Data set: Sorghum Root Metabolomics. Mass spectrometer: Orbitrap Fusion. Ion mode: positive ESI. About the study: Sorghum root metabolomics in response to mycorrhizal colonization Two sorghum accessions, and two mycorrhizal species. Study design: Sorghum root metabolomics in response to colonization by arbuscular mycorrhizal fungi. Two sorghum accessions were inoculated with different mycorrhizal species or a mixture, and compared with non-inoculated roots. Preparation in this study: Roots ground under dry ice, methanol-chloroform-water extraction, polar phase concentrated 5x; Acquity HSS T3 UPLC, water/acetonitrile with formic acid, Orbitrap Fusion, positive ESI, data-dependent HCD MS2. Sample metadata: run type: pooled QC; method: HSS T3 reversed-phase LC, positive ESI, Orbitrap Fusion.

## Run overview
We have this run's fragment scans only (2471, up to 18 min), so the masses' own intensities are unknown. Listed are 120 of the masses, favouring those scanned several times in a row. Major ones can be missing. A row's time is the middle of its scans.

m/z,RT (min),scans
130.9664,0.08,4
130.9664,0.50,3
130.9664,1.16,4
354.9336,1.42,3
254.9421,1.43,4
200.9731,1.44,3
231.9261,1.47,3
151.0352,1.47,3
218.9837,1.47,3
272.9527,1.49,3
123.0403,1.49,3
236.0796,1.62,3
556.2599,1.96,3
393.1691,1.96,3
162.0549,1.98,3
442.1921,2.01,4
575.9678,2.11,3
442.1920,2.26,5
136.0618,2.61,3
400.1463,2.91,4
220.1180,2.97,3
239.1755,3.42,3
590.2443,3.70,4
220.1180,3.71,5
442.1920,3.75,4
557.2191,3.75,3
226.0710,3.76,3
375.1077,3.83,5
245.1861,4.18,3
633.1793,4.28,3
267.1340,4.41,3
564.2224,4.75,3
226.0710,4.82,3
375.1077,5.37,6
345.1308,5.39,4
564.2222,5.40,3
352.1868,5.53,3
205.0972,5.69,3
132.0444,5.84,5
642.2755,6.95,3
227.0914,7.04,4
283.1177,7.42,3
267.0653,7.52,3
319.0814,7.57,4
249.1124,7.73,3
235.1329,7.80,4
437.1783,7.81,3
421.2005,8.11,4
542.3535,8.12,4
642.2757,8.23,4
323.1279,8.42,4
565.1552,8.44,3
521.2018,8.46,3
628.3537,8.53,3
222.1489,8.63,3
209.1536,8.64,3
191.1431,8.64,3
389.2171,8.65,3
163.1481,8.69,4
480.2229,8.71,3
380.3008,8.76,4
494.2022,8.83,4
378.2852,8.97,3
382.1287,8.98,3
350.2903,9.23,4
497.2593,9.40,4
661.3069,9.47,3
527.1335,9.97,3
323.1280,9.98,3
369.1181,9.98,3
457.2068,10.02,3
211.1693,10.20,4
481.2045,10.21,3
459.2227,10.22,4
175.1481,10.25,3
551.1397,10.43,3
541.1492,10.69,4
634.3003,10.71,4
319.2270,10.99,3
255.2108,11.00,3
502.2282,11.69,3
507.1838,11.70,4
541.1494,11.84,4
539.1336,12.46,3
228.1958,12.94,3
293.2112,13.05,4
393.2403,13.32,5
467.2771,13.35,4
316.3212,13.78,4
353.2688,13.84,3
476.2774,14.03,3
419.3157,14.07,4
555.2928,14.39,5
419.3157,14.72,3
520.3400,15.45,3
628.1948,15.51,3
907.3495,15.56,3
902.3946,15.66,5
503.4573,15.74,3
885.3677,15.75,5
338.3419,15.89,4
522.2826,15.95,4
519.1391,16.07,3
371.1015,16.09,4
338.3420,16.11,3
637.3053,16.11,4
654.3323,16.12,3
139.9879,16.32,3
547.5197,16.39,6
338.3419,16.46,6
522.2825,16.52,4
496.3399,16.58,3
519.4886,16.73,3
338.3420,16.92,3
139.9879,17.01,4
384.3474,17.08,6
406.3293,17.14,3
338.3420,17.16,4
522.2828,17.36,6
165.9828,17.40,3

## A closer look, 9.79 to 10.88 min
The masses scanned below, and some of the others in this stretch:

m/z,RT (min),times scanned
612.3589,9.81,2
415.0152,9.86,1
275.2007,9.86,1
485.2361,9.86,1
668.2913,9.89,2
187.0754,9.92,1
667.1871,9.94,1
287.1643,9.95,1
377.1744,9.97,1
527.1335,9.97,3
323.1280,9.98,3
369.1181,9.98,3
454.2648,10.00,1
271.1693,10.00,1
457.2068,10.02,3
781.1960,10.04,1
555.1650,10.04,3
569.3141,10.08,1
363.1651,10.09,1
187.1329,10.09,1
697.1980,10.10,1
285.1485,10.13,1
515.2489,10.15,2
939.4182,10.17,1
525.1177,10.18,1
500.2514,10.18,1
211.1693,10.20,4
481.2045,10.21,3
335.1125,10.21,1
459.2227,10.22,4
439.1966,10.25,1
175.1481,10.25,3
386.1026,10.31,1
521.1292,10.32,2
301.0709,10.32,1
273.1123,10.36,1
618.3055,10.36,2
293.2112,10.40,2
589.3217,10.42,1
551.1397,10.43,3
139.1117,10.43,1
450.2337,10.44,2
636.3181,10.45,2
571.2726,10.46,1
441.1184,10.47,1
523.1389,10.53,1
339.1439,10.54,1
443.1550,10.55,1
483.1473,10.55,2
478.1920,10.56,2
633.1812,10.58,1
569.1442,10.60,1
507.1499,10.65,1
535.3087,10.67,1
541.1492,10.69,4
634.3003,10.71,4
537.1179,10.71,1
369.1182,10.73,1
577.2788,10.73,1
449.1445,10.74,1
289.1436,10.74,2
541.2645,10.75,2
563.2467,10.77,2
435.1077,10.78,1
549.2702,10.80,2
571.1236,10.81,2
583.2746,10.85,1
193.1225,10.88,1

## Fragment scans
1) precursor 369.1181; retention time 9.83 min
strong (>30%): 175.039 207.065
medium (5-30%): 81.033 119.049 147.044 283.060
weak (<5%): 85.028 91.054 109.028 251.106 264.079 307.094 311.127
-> Ion formula C17H21O9+; adduct and structure open. (p = 1.00). Class: Cinnamic acids and derivatives.
Annotated peaks:
  m/z 283.060 C16H11O5+
  m/z 207.065 C11H11O4+
  m/z 175.039 C10H7O3+
  m/z 147.044 C9H7O2+
  m/z 119.049 C8H7O+
  m/z 109.028 C6H5O2+
  m/z 81.033 C5H5O+

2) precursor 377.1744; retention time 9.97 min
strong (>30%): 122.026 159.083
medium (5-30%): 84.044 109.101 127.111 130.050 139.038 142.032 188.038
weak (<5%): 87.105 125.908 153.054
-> Ion C16H29N2O6S+, likely [M+H]+ of C16H28N2O6S; structure open. (p = 0.91). Class: Carboxylic acids and derivatives.
Annotated peaks:
  m/z 188.038 C7H10NO3S+
  m/z 159.083 C8H15OS+
  m/z 153.054 C8H9O3+
  m/z 142.032 C6H8NOS+
  m/z 139.038 C7H7O3+
  m/z 130.050 C5H8NO3+
  m/z 127.111 C8H15O+
  m/z 122.026 C3H8NO2S+
  m/z 109.101 C8H13+
  m/z 84.044 C4H6NO+

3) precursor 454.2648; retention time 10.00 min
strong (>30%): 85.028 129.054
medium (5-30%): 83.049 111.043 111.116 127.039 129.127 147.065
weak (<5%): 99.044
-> Ion C20H40NO10+, likely [M+NH4]+ of C20H36O10; structure open. (p = 0.99). Class: Fatty Acyls.
Annotated peaks:
  m/z 147.065 C6H11O4+
  m/z 129.127 C8H17O+
  m/z 129.054 C6H9O3+
  m/z 127.039 C6H7O3+
  m/z 111.116 C8H15+
  m/z 111.043 C6H7O2+
  m/z 85.028 C4H5O2+
  m/z 83.049 C5H7O+
Candidates for C20H36O10 [M+NH4]+, with the chance of each:
  C=CC(CCCCC)OC1OC(COC2OC(C)C(O)C(O)C2O)C(O)C(O)C1O 0.19
  none of these 0.81

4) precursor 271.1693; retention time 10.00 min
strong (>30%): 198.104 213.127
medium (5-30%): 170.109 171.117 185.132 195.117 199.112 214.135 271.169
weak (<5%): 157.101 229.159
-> Ion formula C18H23O2+; adduct and structure open. (p = 1.00).
Annotated peaks:
  m/z 271.169 C18H23O2+ precursor
  m/z 229.159 C16H21O+ (loss of C2H2O)
  m/z 214.135 C15H18O+•
  m/z 213.127 C15H17O+ (loss of C3H6O)
  m/z 199.112 C14H15O+ (loss of C4H8O)
  m/z 198.104 C14H14O+•
  m/z 195.117 C15H15+ (loss of C3H8O2)
  m/z 185.132 C14H17+ (loss of C4H6O2)
  m/z 171.117 C13H15+

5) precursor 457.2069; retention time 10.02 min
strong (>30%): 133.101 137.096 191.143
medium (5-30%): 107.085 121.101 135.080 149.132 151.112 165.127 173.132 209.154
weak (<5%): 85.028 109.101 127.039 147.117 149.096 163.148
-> Ion formula C22H33O10+; adduct and structure open. (p = 1.00).
Annotated peaks:
  m/z 209.154 C13H21O2+
  m/z 191.143 C13H19O+
  m/z 173.132 C13H17+
  m/z 165.127 C11H17O+
  m/z 163.148 C12H19+
  m/z 151.112 C10H15O+
  m/z 149.132 C11H17+
  m/z 137.096 C9H13O+
  m/z 135.080 C9H11O+
  m/z 133.101 C10H13+
  m/z 127.039 C6H7O3+
  m/z 121.101 C9H13+
  m/z 107.085 C8H11+

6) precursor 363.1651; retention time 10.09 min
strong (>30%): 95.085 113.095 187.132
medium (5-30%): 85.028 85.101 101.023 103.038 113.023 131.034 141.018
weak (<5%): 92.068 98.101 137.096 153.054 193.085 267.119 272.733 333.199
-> Ion formula C16H27O9+; adduct and structure open. (p = 1.00).
Annotated peaks:
  m/z 193.085 C11H13O3+
  m/z 187.132 C10H19O3+
  m/z 153.054 C8H9O3+
  m/z 141.018 C6H5O4+
  m/z 137.096 C9H13O+
  m/z 131.034 C5H7O4+
  m/z 113.095 C7H13O+
  m/z 113.023 C5H5O3+
  m/z 103.038 C4H7O3+
  m/z 101.023 C4H5O3+
  m/z 95.085 C7H11+
  m/z 85.101 C6H13+
  m/z 85.028 C4H5O2+

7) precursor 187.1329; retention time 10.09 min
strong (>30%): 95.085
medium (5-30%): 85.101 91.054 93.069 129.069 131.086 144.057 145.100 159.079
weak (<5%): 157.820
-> Ion formula C10H19O3+; adduct and structure open. (p = 0.99).
Annotated peaks:
  m/z 95.085 C7H11+ (loss of C3H8O3)
  m/z 93.069 C7H9+
  m/z 91.054 C7H7+
  m/z 85.101 C6H13+

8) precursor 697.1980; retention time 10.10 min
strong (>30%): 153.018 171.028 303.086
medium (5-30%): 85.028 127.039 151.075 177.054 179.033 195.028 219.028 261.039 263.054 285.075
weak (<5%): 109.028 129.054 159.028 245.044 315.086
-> Ion formula C31H37O18+; adduct and structure open. (p = 0.99).
Annotated peaks:
  m/z 303.086 C16H15O6+
  m/z 285.075 C16H13O5+
  m/z 263.054 C13H11O6+
  m/z 261.039 C13H9O6+
  m/z 245.044 C13H9O5+
  m/z 219.028 C11H7O5+
  m/z 195.028 C9H7O5+
  m/z 179.033 C9H7O4+
  m/z 177.054 C10H9O3+
  m/z 171.028 C7H7O5+
  m/z 153.018 C7H5O4+
  m/z 151.075 C9H11O2+
  m/z 127.039 C6H7O3+
  m/z 109.028 C6H5O2+
  m/z 85.028 C4H5O2+

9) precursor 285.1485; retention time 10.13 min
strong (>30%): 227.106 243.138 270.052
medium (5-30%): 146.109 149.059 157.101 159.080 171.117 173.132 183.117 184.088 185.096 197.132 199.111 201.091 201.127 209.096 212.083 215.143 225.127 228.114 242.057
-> Ion formula C18H21O3+; adduct and structure open. (p = 0.98).
Annotated peaks:
  m/z 243.138 C16H19O2+ (loss of C2H2O)
  m/z 227.106 C15H15O2+ (loss of C3H6O)
  m/z 225.127 C16H17O+ (loss of C2H4O2)
  m/z 215.143 C15H19O+ (loss of C3H2O2)
  m/z 209.096 C15H13O+ (loss of C3H8O2)
  m/z 201.127 C14H17O+ (loss of C4H4O2)
  m/z 201.091 C13H13O2+ (loss of C5H8O)
  m/z 199.111 C14H15O+ (loss of C4H6O2)
  m/z 197.132 C15H17+ (loss of C3H4O3)
  m/z 185.096 C13H13O+
  m/z 183.117 C14H15+
  m/z 173.132 C13H17+
  m/z 171.117 C13H15+
  m/z 159.080 C11H11O+
  m/z 157.101 C12H13+
  m/z 149.059 C9H9O2+

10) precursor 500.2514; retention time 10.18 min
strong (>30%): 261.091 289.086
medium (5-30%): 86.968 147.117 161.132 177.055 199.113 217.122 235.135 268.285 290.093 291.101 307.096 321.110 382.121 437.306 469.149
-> By mass alone: 161.132 C12H17+, 147.117 C11H15+. No confident formula. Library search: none.

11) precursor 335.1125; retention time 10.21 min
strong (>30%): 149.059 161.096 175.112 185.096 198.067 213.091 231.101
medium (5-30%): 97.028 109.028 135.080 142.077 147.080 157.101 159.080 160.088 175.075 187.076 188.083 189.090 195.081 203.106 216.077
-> Ion C17H19O7+, likely [M+H]+ of C17H18O7; structure open. (p = 0.92).
Annotated peaks:
  m/z 231.101 C14H15O3+
  m/z 216.077 C13H12O3+•
  m/z 213.091 C14H13O2+
  m/z 203.106 C13H15O2+
  m/z 198.067 C13H10O2+•
  m/z 195.081 C14H11O+
  m/z 189.090 C12H13O2+
  m/z 188.083 C12H12O2+•
  m/z 185.096 C13H13O+
  m/z 175.112 C12H15O+
  m/z 175.075 C11H11O2+
  m/z 161.096 C11H13O+
  m/z 160.088 C11H12O+•
  m/z 159.080 C11H11O+
  m/z 157.101 C12H13+
  m/z 149.059 C9H9O2+
  m/z 147.080 C10H11O+
  m/z 135.080 C9H11O+
  m/z 109.028 C6H5O2+
  m/z 97.028 C5H5O2+

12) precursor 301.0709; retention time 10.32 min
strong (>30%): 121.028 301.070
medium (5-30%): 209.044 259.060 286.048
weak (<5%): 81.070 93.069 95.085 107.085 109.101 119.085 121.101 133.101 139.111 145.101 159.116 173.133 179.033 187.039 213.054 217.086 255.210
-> Ion formula C16H13O6+; adduct and structure open. (p = 1.00).
Annotated peaks:
  m/z 301.070 C16H13O6+ precursor
  m/z 259.060 C14H11O5+ (loss of C2H2O)
  m/z 217.086 C13H13O3+ (loss of C3O3)
  m/z 213.054 C13H9O3+ (loss of C3H4O3)
  m/z 209.044 C10H9O5+ (loss of C6H4O)
  m/z 187.039 C11H7O3+
  m/z 179.033 C9H7O4+
  m/z 121.028 C7H5O2+

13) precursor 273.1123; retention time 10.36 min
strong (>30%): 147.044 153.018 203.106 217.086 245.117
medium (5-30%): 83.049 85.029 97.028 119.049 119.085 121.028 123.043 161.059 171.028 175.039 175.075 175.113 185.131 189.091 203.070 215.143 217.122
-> Ion formula C16H17O4+; adduct and structure open. (p = 0.99).
Annotated peaks:
  m/z 245.117 C15H17O3+ (loss of CO)
  m/z 217.122 C14H17O2+ (loss of C2O2)
  m/z 217.086 C13H13O3+ (loss of C3H4O)
  m/z 203.106 C13H15O2+ (loss of C3H2O2)
  m/z 203.070 C12H11O3+ (loss of C4H6O)
  m/z 189.091 C12H13O2+ (loss of C4H4O2)
  m/z 185.131 C14H17+ (loss of C2O4)
  m/z 175.075 C11H11O2+ (loss of C5H6O2)
  m/z 175.039 C10H7O3+ (loss of C6H10O)
  m/z 161.059 C10H9O2+
  m/z 153.018 C7H5O4+
  m/z 147.044 C9H7O2+
  m/z 123.043 C7H7O2+
  m/z 121.028 C7H5O2+
  m/z 119.085 C9H11+
  m/z 119.049 C8H7O+
  m/z 97.028 C5H5O2+
  m/z 85.029 C4H5O2+
  m/z 83.049 C5H7O+

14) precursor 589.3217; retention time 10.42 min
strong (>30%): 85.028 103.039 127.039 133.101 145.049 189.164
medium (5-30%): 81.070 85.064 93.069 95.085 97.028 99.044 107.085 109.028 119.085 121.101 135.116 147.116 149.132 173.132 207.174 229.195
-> Ion formula C29H49O12+; adduct and structure open. (p = 0.97).
Annotated peaks:
  m/z 229.195 C17H25+
  m/z 207.174 C14H23O+
  m/z 189.164 C14H21+
  m/z 173.132 C13H17+
  m/z 149.132 C11H17+
  m/z 147.116 C11H15+
  m/z 145.049 C6H9O4+
  m/z 135.116 C10H15+
  m/z 133.101 C10H13+
  m/z 127.039 C6H7O3+
  m/z 121.101 C9H13+
  m/z 119.085 C9H11+
  m/z 109.028 C6H5O2+
  m/z 107.085 C8H11+
  m/z 103.039 C4H7O3+
  m/z 99.044 C5H7O2+
  m/z 97.028 C5H5O2+
  m/z 95.085 C7H11+
  m/z 93.069 C7H9+
  m/z 85.064 C5H9O+
  m/z 85.028 C4H5O2+
  m/z 81.070 C6H9+

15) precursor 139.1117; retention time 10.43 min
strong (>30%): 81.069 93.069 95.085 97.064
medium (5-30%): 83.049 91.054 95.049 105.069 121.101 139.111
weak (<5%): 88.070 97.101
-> Ion formula C9H15O+; adduct and structure open. (p = 1.00).
Annotated peaks:
  m/z 139.111 C9H15O+ precursor
  m/z 121.101 C9H13+ (loss of H2O)
  m/z 105.069 C8H9+
  m/z 97.101 C7H13+ (loss of C2H2O)
  m/z 97.064 C6H9O+ (loss of C3H6)
  m/z 95.085 C7H11+ (loss of C2H4O)
  m/z 95.049 C6H7O+ (loss of C3H8)
  m/z 93.069 C7H9+ (loss of C2H6O)
  m/z 91.054 C7H7+
  m/z 83.049 C5H7O+ (loss of C4H8)
  m/z 81.069 C6H9+ (loss of C3H6O)

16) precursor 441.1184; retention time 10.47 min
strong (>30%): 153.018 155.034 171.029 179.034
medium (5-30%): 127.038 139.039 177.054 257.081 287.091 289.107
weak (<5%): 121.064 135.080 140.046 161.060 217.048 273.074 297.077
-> Ion formula C23H21O9+; adduct and structure open. (p = 0.95).
Annotated peaks:
  m/z 289.107 C16H17O5+
  m/z 287.091 C16H15O5+
  m/z 257.081 C15H13O4+
  m/z 179.034 C9H7O4+
  m/z 177.054 C10H9O3+
  m/z 171.029 C7H7O5+
  m/z 161.060 C10H9O2+
  m/z 155.034 C7H7O4+
  m/z 153.018 C7H5O4+
  m/z 139.039 C7H7O3+
  m/z 127.038 C6H7O3+
  m/z 121.064 C8H9O+

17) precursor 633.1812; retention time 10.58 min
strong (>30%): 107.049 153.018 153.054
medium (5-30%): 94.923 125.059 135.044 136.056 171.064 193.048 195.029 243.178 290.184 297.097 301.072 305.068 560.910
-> Ion C30H33O15+, likely [M+H]+ of C30H32O15; structure open. (p = 0.91).
Annotated peaks:
  m/z 297.097 C14H17O7+
  m/z 195.029 C9H7O5+
  m/z 171.064 C8H11O4+
  m/z 153.054 C8H9O3+
  m/z 153.018 C7H5O4+
  m/z 135.044 C8H7O2+
  m/z 125.059 C7H9O2+
  m/z 107.049 C7H7O+

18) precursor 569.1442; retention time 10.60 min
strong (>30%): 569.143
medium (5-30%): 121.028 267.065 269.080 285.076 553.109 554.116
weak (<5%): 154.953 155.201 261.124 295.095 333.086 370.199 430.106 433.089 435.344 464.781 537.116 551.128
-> Ion formula C32H25O10+; adduct and structure open. (p = 0.98).
Annotated peaks:
  m/z 569.143 C32H25O10+ precursor
  m/z 553.109 C31H21O10+ (loss of CH4)
  m/z 537.116 C31H21O9+ (loss of CH4O)
  m/z 433.089 C24H17O8+
  m/z 295.095 C18H15O4+
  m/z 269.080 C16H13O4+
  m/z 267.065 C16H11O4+
  m/z 121.028 C7H5O2+

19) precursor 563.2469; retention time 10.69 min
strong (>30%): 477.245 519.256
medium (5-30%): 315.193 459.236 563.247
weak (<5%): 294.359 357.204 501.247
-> Ion C27H40NaO11+, likely [M+Na]+ of C27H40O11; structure open. (p = 0.93).
Annotated peaks:
  m/z 563.247 C27H40NaO11+ precursor
  m/z 519.256 C26H40NaO9+ (loss of CO2)
  m/z 477.245 C24H38NaO8+ (loss of C3H2O3)
  m/z 459.236 C26H35O7+
  m/z 315.193 C18H28NaO3+

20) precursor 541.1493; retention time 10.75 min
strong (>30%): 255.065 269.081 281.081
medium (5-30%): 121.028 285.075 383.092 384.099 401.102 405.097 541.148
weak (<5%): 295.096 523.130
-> Tentative composition C31H25O9+. A better scan would help confirm this. (p = 0.74).
Annotated peaks:
  m/z 541.148 C31H25O9+ precursor
  m/z 401.102 C24H17O6+
  m/z 295.096 C18H15O4+
  m/z 285.075 C16H13O5+
  m/z 281.081 C17H13O4+
  m/z 269.081 C16H13O4+
  m/z 255.065 C15H11O4+
  m/z 121.028 C7H5O2+

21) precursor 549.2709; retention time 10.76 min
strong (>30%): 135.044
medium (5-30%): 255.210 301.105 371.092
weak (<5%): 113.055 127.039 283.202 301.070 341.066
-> Tentative composition C29H41O10+. A better scan would help confirm this. (p = 0.73).
Annotated peaks:
  m/z 301.105 C17H17O5+
  m/z 255.210 C19H27+
  m/z 135.044 C8H7O2+
  m/z 127.039 C6H7O3+

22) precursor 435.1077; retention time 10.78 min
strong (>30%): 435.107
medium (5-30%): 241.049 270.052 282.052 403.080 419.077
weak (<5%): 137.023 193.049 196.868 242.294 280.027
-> Formula only (level 4): C24H18O8, [M+H]+.
Annotated peaks:
  m/z 435.107 C24H19O8+ precursor
  m/z 403.080 C23H15O7+ (loss of CH4O)
  m/z 282.052 C16H10O5+•
  m/z 270.052 C15H10O5+•
  m/z 241.049 C14H9O4+
  m/z 193.049 C10H9O4+
  m/z 137.023 C7H5O3+

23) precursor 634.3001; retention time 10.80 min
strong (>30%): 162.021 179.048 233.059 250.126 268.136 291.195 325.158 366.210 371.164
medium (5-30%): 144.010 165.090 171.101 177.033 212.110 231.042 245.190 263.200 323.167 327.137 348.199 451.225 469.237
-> Ion C28H48N3O11S+, likely [M+H]+ of C28H47N3O11S; structure open. (p = 0.83).
Annotated peaks:
  m/z 469.237 C19H37N2O11+
  m/z 451.225 C23H35N2O5S+
  m/z 348.199 C20H30NO2S+
  m/z 325.158 C24H21O+
  m/z 323.167 C18H27O3S+
  m/z 291.195 C18H27O3+
  m/z 268.136 C14H22NO2S+
  m/z 263.200 C17H27O2+
  m/z 250.126 C14H20NOS+
  m/z 245.190 C17H25O+
  m/z 212.110 C11H18NOS+
  m/z 171.101 C9H15O3+
  m/z 165.090 C10H13O2+
  m/z 162.021 C5H8NO3S+
  m/z 144.010 C5H6NO2S+

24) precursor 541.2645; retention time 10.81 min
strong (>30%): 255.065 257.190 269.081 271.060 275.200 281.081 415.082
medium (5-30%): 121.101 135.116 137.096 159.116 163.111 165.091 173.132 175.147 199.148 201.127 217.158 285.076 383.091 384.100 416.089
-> Appears at about the same time as scan 19, and together they fit one molecule, C27H40O11, as [M+Na]+ there and [M+H]+ here. That would make the ion C27H41O11+.
Annotated peaks:
  m/z 281.081 C17H13O4+
  m/z 275.200 C18H27O2+
  m/z 271.060 C15H11O5+
  m/z 269.081 C16H13O4+
  m/z 257.190 C18H25O+
  m/z 255.065 C15H11O4+
  m/z 217.158 C15H21O+
  m/z 201.127 C14H17O+
  m/z 199.148 C15H19+
  m/z 175.147 C13H19+
  m/z 173.132 C13H17+
  m/z 165.091 C10H13O2+
  m/z 163.111 C11H15O+
  m/z 159.116 C12H15+
  m/z 137.096 C9H13O+
  m/z 135.116 C10H15+
  m/z 121.101 C9H13+

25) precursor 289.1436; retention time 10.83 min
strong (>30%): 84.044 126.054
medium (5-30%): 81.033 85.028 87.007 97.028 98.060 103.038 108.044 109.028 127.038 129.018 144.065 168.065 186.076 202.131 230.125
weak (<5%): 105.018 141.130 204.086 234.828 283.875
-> Ion formula C17H21O4+; adduct and structure open. A better scan would help confirm this. Some main peaks are unassigned, so the spectrum may be mixed.

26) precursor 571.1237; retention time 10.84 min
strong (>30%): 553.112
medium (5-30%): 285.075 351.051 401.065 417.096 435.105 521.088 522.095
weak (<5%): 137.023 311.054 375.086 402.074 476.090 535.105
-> Ion C31H23O11+, likely [M+H]+ of C31H22O11; structure open. (p = 0.87).
Annotated peaks:
  m/z 553.112 C31H21O10+ (loss of H2O)
  m/z 435.105 C24H19O8+
  m/z 417.096 C24H17O7+
  m/z 401.065 C23H13O7+
  m/z 285.075 C16H13O5+

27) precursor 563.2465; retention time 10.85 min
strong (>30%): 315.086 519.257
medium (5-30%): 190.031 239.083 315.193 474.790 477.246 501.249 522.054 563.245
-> Ion C27H40NaO11+, likely [M+Na]+ of C27H40O11; structure open.

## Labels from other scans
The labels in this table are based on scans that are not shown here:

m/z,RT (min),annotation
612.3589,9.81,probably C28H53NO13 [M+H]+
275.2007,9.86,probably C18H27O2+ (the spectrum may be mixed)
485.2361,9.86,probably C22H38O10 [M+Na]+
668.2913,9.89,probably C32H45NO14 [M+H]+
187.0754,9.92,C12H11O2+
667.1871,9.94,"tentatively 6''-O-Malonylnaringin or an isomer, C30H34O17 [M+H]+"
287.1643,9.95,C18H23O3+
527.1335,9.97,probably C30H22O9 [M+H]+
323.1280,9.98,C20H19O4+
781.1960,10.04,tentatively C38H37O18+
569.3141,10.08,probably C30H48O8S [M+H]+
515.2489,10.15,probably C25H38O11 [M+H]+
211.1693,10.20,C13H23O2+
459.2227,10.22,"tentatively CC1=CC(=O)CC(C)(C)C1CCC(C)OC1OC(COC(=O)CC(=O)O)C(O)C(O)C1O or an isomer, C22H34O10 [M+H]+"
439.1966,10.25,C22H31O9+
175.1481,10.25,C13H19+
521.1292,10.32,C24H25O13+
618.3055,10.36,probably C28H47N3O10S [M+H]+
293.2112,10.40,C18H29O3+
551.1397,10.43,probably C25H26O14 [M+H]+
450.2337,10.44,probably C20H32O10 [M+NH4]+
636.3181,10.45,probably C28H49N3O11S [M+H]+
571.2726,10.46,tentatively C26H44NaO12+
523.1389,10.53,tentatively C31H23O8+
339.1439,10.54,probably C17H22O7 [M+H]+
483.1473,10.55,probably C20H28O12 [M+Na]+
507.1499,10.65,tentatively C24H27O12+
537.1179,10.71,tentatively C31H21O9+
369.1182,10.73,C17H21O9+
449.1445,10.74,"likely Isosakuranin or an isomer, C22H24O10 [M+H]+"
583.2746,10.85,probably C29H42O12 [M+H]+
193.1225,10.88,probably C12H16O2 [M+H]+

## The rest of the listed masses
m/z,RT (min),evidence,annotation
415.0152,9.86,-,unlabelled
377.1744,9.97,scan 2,probably C16H28N2O6S [M+H]+
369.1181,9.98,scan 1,C17H21O9+
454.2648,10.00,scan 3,probably C20H36O10 [M+NH4]+
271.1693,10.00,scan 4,C18H23O2+
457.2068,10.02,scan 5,C22H33O10+
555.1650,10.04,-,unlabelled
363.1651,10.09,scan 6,C16H27O9+
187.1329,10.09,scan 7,C10H19O3+
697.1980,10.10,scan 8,C31H37O18+
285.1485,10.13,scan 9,C18H21O3+
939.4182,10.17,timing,probably [2M+Na]+ of the molecule that gives 459.2227 (C22H34O10)
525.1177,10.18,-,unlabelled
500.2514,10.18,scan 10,unlabelled
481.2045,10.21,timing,probably [M+Na]+ of the molecule that gives 459.2227 (C22H34O10)
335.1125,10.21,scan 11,probably C17H18O7 [M+H]+
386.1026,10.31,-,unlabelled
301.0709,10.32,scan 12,C16H13O6+
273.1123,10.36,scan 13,C16H17O4+
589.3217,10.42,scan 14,C29H49O12+
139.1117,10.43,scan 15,C9H15O+
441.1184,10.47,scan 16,C23H21O9+
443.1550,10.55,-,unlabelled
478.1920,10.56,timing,probably [M+NH4]+ of the molecule that gives 483.1473 (C20H28O12)
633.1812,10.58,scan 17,probably C30H32O15 [M+H]+
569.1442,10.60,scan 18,C32H25O10+
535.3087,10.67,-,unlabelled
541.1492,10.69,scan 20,tentatively C31H25O9+
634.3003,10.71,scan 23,probably C28H47N3O11S [M+H]+
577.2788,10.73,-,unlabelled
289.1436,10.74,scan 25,probably C17H21O4+ (the spectrum may be mixed)
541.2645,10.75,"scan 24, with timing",probably [M+H]+ of the molecule that gives 563.2467 (C27H40O11)
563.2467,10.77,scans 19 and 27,probably C27H40O11 [M+Na]+
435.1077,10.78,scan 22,probably C24H18O8 [M+H]+
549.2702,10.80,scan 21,tentatively C29H41O10+
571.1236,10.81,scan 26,probably C31H22O11 [M+H]+

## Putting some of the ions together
- At 10.22 min, 3 masses probably come from one molecule, tentatively CC1=CC(=O)CC(C)(C)C1CCC(C)OC1OC(COC(=O)CC(=O)O)C(O)C(O)C1O or an isomer (C22H34O10): 459.2227 [M+H]+, 481.2045 [M+Na]+ and 939.4182 [2M+Na]+.
- At 10.55 min, 2 masses probably come from one molecule, C20H28O12: 483.1473 [M+Na]+ and 478.1920 [M+NH4]+.
- At 10.77 min, 2 masses probably come from one molecule, C27H40O11: 563.2467 [M+Na]+ and 541.2645 [M+H]+.